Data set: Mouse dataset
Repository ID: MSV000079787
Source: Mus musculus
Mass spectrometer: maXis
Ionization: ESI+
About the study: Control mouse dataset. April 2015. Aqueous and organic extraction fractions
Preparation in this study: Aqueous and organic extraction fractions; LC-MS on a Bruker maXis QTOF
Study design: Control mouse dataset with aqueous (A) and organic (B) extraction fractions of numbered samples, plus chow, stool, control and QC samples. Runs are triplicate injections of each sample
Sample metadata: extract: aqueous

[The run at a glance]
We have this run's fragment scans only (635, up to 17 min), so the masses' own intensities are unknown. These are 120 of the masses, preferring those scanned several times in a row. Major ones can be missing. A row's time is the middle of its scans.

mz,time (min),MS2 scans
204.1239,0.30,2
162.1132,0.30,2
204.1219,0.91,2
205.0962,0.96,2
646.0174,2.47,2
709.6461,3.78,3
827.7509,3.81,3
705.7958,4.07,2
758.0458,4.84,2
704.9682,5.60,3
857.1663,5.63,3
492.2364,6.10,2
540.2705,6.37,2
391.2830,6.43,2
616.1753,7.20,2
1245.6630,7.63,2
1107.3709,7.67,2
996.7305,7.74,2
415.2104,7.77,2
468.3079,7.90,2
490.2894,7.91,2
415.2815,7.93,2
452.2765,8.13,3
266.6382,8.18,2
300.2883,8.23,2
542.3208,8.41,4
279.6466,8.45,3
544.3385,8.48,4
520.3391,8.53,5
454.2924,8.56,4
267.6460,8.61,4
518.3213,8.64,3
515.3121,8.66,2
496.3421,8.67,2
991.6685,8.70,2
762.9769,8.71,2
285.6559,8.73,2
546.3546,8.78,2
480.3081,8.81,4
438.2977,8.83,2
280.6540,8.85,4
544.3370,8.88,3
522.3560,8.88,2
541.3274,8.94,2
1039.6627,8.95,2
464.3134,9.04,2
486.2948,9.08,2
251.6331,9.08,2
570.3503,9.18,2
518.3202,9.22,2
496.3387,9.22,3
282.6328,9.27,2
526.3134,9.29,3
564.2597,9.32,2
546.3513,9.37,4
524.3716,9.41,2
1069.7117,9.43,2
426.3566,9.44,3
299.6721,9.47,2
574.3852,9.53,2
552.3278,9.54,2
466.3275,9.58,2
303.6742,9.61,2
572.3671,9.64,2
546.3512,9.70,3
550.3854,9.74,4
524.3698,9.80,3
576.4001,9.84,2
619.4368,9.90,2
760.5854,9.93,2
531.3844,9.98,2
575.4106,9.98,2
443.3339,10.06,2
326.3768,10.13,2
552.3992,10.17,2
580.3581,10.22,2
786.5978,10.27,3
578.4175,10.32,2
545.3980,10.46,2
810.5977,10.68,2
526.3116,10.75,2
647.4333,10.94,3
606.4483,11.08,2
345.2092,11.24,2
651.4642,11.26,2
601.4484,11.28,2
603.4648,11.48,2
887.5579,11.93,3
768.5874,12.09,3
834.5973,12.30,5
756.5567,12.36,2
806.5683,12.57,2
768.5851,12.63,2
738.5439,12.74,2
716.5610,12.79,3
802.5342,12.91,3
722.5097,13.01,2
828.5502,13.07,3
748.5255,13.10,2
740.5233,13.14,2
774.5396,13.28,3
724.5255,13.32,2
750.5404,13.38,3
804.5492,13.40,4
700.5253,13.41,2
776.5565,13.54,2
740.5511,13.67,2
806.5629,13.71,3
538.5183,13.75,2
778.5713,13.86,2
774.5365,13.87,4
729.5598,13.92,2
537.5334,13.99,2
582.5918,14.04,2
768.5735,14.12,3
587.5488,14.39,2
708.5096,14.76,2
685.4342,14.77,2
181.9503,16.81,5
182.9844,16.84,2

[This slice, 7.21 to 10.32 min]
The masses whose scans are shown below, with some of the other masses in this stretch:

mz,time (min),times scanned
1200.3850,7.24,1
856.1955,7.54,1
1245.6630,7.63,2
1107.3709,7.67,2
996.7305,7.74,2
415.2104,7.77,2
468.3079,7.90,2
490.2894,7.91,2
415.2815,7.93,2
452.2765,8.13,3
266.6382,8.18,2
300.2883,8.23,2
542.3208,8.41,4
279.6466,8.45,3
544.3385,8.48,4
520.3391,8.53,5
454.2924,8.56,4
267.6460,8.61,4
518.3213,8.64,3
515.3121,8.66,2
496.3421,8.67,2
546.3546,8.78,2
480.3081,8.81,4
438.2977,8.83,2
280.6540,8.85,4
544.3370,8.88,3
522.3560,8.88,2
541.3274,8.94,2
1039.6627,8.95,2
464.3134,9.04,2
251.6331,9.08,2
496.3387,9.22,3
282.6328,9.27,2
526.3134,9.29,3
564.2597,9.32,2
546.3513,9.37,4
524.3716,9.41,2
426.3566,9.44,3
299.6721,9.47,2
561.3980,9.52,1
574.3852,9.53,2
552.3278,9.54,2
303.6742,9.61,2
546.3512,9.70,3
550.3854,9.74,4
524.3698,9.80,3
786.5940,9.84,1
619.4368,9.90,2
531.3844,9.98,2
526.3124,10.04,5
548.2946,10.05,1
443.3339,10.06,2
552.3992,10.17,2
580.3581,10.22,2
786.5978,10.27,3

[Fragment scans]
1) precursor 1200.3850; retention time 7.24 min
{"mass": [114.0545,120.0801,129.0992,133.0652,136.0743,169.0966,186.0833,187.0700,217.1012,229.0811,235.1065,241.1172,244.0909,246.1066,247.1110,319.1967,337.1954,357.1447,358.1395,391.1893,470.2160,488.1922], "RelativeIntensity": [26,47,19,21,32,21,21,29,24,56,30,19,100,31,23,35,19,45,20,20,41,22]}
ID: By mass alone: 120.0801 C8H10N+, 114.0545 C5H8NO2+. Often a marker: 120.0801 (phenylalanine immonium); isomers are possible.

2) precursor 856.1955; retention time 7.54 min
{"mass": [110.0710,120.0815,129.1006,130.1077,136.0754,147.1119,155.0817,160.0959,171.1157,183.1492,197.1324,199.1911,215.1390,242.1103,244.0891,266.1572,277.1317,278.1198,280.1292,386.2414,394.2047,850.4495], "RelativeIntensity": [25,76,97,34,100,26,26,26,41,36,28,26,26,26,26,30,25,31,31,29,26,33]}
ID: By mass alone: 147.1119 C6H15N2O2+, 120.0815 C8H10N+. Often a marker: 120.0815 (phenylalanine immonium); isomers are possible.

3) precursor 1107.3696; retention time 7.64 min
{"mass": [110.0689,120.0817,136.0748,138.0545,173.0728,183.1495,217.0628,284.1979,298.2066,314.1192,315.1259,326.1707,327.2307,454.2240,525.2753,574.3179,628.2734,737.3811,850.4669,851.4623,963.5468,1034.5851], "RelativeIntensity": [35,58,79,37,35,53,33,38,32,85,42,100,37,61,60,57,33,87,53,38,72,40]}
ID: By mass alone: 120.0817 C8H10N+. Often a marker: 120.0817 (phenylalanine immonium); isomers are possible.

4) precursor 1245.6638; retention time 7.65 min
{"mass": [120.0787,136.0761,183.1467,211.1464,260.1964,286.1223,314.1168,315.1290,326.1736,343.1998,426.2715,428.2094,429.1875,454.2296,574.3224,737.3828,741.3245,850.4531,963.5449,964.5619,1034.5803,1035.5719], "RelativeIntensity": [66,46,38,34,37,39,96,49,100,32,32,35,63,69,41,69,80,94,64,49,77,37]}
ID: By mass alone: 136.0761 C8H10NO+. Often a marker: 136.0761 (tyrosine immonium); isomers are possible.

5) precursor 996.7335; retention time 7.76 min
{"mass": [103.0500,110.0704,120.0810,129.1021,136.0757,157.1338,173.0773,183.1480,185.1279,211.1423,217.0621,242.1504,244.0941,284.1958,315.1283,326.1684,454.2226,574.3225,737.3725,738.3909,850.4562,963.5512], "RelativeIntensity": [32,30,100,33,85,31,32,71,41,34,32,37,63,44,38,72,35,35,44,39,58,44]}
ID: By mass alone: 120.0810 C8H10N+. Often a marker: 120.0810 (phenylalanine immonium); isomers are possible.

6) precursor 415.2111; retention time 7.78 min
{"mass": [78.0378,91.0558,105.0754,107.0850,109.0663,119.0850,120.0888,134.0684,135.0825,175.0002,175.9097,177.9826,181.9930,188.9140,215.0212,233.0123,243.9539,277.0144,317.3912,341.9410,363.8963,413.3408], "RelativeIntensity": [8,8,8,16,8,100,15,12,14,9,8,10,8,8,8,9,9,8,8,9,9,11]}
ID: Likely formula C24H30O6 ([M+H]+, ion C24H31O6+). Confidence 0.74.
Peak assignments:
  119.0850: C9H11+
  107.0850: C8H11+

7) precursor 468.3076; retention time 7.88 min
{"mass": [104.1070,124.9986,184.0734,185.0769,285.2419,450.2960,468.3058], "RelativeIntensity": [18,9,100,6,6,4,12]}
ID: Fragments are those of a lysophosphatidylcholine. Mass fits LPC 14:0, C22H46NO7P, as [M+H]+. The spectrum gives chain length, not branching or attachment site.
Peak assignments:
  468.3058: C22H47NO7P+ precursor
  450.2960: C22H45NO6P+ (H2O lost)
  285.2419: C17H33O3+
  124.9986: C2H6O4P+
  104.1070: C5H14NO+

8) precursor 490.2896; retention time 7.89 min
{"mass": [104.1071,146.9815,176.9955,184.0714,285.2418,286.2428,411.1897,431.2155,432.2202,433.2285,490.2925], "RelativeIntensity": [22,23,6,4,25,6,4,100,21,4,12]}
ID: Elutes with scan 7, and together they fit one molecule, C22H46NO7P, as [M+H]+ there and [M+Na]+ here. A weak lead: LPC 14:0, C22H46NO7P, [M+Na]+. Confidence 0.67.
Peak assignments:
  490.2925: C22H46NNaO7P+ precursor
  433.2285: C19H39NaO7P+ (C3H7N lost)
  431.2155: C19H37NaO7P+ (C3H9N lost)
  285.2418: C17H33O3+
  146.9815: C2H5NaO4P+
  104.1071: C5H14NO+

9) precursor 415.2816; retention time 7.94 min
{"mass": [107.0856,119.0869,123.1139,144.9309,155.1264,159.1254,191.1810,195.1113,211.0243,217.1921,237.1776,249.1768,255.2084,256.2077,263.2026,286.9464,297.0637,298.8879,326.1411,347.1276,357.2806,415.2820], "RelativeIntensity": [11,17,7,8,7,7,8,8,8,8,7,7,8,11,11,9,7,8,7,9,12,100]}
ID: Ion formula probably C24H40NaO4+.

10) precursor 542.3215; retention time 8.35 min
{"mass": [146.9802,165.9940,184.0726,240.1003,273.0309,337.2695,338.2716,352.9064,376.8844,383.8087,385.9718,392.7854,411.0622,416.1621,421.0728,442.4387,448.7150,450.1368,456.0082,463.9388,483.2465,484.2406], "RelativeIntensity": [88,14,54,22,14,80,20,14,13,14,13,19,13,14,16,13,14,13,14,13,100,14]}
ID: Probably LPC 20:5, C28H48NO7P, as [M+H]+.

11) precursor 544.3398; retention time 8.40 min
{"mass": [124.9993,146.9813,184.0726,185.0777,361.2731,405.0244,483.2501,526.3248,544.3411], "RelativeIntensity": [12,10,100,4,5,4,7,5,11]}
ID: Likely formula C28H50NO7P ([M+H]+, ion C28H51NO7P+). Confidence 0.85. Class: Glycerophospholipids.
Peak assignments:
  544.3411: C28H51NO7P+ precursor
  526.3248: C28H49NO6P+ (H2O lost)
  361.2731: C23H37O3+
  124.9993: C2H6O4P+

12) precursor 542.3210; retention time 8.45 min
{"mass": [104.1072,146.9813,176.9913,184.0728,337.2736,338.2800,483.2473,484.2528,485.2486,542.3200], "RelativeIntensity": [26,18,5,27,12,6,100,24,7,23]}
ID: Likely formula C26H50NO7P ([M+Na]+, ion C26H50NNaO7P+). Confidence 0.96. Class: Glycerophospholipids.
Peak assignments:
  483.2473: C23H41NaO7P+ (C3H9N lost)
  337.2736: C21H37O3+
  176.9913: C3H7NaO5P+
  146.9813: C2H5NaO4P+
  104.1072: C5H14NO+

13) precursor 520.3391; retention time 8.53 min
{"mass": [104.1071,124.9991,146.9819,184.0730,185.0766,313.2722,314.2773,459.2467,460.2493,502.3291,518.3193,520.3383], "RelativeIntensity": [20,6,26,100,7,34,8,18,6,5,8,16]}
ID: A weak lead: LPC 18:2, C26H50NO7P, [M+H]+. Confidence 0.54.
Peak assignments:
  520.3383: C26H51NO7P+ precursor
  502.3291: C26H49NO6P+ (H2O lost)
  313.2722: C19H37O3+
  124.9991: C2H6O4P+
  104.1071: C5H14NO+

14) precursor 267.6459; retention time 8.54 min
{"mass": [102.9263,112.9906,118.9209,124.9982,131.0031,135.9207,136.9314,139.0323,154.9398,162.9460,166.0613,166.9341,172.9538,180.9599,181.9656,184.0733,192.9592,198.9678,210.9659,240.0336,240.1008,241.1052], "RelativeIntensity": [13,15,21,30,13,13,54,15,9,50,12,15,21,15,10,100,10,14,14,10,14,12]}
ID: Reads as inorganic or metal-containing ion. A better scan would help confirm this. Confidence 0.78.

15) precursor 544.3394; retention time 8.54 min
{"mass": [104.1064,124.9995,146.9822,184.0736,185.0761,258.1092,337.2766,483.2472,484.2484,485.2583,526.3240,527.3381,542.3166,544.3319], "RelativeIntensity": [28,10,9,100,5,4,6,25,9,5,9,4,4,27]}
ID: Likely formula C28H50NO7P ([M+H]+, ion C28H51NO7P+). A better scan would help confirm this. Confidence 0.76.
Peak assignments:
  526.3240: C28H49NO6P+ (H2O lost)
  258.1092: C8H21NO6P+
  124.9995: C2H6O4P+
  104.1064: C5H14NO+

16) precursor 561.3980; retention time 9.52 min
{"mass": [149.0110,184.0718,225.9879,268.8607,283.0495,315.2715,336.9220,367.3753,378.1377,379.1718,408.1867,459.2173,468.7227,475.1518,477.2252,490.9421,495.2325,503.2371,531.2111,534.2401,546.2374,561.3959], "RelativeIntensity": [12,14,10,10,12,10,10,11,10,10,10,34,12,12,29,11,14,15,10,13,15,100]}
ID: Unknown.

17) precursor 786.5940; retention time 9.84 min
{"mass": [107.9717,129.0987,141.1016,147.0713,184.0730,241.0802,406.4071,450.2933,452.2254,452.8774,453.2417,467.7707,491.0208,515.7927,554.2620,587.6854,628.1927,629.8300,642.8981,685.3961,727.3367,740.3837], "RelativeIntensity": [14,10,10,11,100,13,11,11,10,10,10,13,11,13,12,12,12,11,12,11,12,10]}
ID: Ion formula probably C44H85NO8P+. A better scan would help confirm this. Some main peaks are unassigned, so the spectrum may be mixed.

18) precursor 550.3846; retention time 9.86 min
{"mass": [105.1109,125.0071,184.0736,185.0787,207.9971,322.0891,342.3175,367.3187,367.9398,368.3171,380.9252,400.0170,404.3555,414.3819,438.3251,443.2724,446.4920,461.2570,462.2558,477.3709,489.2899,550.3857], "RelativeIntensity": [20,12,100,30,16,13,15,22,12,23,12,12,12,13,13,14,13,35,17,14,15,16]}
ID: Likely formula C28H56NO7P ([M+H]+, ion C28H57NO7P+). Some main peaks are unassigned, so the spectrum may be mixed.

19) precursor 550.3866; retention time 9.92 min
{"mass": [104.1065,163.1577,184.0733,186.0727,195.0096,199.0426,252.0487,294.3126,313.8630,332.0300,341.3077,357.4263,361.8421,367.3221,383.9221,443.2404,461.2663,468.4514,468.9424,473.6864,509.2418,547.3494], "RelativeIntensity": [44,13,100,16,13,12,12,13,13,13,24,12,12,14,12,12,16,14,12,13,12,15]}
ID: LPC 20:1, C28H56NO7P, [M+H]+; lysophosphatidylcholine by its class-specific fragments.
Peak assignments:
  104.1065: C5H14NO+

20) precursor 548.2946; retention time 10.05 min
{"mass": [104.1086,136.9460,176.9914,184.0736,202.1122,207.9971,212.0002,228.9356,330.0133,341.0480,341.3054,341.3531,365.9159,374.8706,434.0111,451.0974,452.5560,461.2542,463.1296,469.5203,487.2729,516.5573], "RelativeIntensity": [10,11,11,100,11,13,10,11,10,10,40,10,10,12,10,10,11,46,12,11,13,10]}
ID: Composition C24H48NNaO9P+; not identified further. Confidence 0.95. Class: Glycerophospholipids. This ion alone may not settle the call.
Peak assignments:
  461.2542: C22H40NO7P+•
  341.3054: C21H41O3+
  207.9971: C3H8NNaO6P+
  176.9914: C3H7NaO5P+

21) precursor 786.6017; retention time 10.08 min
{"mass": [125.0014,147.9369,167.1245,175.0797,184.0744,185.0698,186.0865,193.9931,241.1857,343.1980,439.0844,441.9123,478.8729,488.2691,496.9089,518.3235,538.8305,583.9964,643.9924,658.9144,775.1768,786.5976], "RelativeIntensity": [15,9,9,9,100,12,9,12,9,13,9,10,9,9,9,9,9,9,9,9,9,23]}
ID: Fragments are those of a phosphatidylcholine. Mass fits PC 36:2, C44H84NO8P, as [M+H]+. Only the total of carbons and double bonds is known.
Peak assignments:
  786.5976: C44H85NO8P+ precursor
  518.3235: C26H49NO7P+

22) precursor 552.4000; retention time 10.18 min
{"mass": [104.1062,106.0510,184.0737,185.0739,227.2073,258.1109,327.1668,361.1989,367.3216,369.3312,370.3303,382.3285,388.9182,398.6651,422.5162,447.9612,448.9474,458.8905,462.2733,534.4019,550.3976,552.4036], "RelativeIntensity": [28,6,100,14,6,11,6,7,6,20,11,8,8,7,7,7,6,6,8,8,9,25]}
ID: Level 3: LPC 20:0 | C28H58NO7P | [M+H]+. The spectrum gives chain length, not branching or attachment site.
Peak assignments:
  382.3285: C23H44NO3+
  370.3303: C22H44NO3+
  367.3216: C23H43O3+
  104.1062: C5H14NO+

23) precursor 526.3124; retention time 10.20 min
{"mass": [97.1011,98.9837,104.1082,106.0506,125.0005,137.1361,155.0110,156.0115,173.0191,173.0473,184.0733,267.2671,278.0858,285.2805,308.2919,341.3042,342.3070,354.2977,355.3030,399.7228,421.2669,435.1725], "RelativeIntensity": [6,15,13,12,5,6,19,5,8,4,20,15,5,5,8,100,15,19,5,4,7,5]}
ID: Probably LPS 18:0, C24H48NO9P, as [M+H]+. Confidence 0.78.
Peak assignments:
  354.2977: C21H40NO3+
  341.3042: C21H41O3+
  308.2919: C20H38NO+
  285.2805: C18H37O2+
  267.2671: C18H35O+
  155.0110: C3H8O5P+
  125.0005: C2H6O4P+
  106.0506: C3H8NO3+
  98.9837: H4O4P+
  97.1011: C7H13+

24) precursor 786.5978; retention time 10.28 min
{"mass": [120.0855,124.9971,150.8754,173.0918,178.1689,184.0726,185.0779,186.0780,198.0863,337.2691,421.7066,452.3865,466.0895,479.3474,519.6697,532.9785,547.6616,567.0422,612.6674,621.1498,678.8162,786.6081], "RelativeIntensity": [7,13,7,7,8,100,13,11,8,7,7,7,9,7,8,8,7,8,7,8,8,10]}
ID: phosphatidylcholine; PC 36:2; C44H84NO8P; [M+H]+. Sum composition; the individual chains are not resolved.
Peak assignments:
  786.6081: C44H85NO8P+ precursor
  479.3474: C25H52O6P+
  452.3865: C24H55NO4P+

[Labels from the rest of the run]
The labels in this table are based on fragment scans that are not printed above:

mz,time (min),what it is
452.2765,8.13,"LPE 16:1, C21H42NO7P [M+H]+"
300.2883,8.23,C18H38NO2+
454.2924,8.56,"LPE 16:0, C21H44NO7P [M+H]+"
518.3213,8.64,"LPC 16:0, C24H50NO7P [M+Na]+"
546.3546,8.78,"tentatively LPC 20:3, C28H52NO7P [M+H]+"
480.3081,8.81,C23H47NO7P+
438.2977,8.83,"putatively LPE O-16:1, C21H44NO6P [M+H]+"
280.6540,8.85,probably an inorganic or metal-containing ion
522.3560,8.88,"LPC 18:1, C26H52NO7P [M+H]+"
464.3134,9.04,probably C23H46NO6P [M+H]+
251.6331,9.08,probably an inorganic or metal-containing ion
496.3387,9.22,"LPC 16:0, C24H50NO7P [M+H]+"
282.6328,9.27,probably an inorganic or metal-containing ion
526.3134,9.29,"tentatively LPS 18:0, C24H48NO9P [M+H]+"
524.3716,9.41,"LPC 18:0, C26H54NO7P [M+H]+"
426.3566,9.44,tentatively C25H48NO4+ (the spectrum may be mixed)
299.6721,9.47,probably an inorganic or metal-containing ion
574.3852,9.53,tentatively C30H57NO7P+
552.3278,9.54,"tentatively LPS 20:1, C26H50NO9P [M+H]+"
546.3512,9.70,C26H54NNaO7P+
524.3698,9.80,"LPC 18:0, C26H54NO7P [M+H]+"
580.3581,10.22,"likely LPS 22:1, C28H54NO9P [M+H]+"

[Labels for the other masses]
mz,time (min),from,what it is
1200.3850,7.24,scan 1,unlabelled
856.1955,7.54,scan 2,unlabelled
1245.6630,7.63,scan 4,unlabelled
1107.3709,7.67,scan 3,unlabelled
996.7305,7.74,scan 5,unlabelled
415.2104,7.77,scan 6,probably C24H30O6 [M+H]+
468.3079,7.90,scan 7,"LPC 14:0, C22H46NO7P [M+H]+"
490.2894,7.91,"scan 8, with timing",probably [M+Na]+ of the molecule that gives 468.3079 (LPC 14:0)
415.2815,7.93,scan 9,tentatively C24H40NaO4+
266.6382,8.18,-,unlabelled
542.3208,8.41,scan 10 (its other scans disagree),"likely LPC 20:5, C28H48NO7P [M+H]+"
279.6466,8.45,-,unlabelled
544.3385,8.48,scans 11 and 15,probably C28H50NO7P [M+H]+
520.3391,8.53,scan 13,"tentatively LPC 18:2, C26H50NO7P [M+H]+"
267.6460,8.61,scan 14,probably an inorganic or metal-containing ion
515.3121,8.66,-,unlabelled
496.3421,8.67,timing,probably [M+H]+ of the molecule that gives 518.3213 (LPC 16:0)
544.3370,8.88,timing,probably [M+Na]+ of the molecule that gives 522.3560 (LPC 18:1)
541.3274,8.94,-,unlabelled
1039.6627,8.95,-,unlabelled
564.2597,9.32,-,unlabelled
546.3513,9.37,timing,probably [M+Na]+ of the molecule that gives 524.3716 (LPC 18:0)
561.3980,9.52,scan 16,unlabelled
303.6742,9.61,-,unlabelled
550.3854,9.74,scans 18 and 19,"LPC 20:1, C28H56NO7P [M+H]+"
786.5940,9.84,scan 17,tentatively C44H85NO8P+ (the spectrum may be mixed)
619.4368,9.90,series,"likely a PEG-type polymer or detergent, one of a series with steps of C2H4O"
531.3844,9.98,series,"likely a PEG-type polymer or detergent, one of a series with steps of C2H4O"
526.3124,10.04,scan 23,"likely LPS 18:0, C24H48NO9P [M+H]+"
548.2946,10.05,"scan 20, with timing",probably [M+Na]+ of the molecule that gives 526.3124 (likely LPS 18:0)
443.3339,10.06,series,"likely a PEG-type polymer or detergent, one of a series with steps of C2H4O"
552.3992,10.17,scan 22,"LPC 20:0, C28H58NO7P [M+H]+"
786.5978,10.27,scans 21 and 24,"PC 36:2, C44H84NO8P [M+H]+"

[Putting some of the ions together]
- At 7.90 min, 2 masses probably come from one molecule, LPC 14:0 (C22H46NO7P): 468.3079 [M+H]+ and 490.2894 [M+Na]+.
- At 8.64 min, 2 masses probably come from one molecule, LPC 16:0 (C24H50NO7P): 518.3213 [M+Na]+ and 496.3421 [M+H]+.
- At 8.88 min, 2 masses probably come from one molecule, LPC 18:1 (C26H52NO7P): 522.3560 [M+H]+ and 544.3370 [M+Na]+.
- At 9.41 min, 2 masses probably come from one molecule, LPC 18:0 (C26H54NO7P): 524.3716 [M+H]+ and 546.3513 [M+Na]+.
- At 10.04 min, 2 masses probably come from one molecule, likely LPS 18:0 (C24H48NO9P): 526.3124 [M+H]+ and 548.2946 [M+Na]+.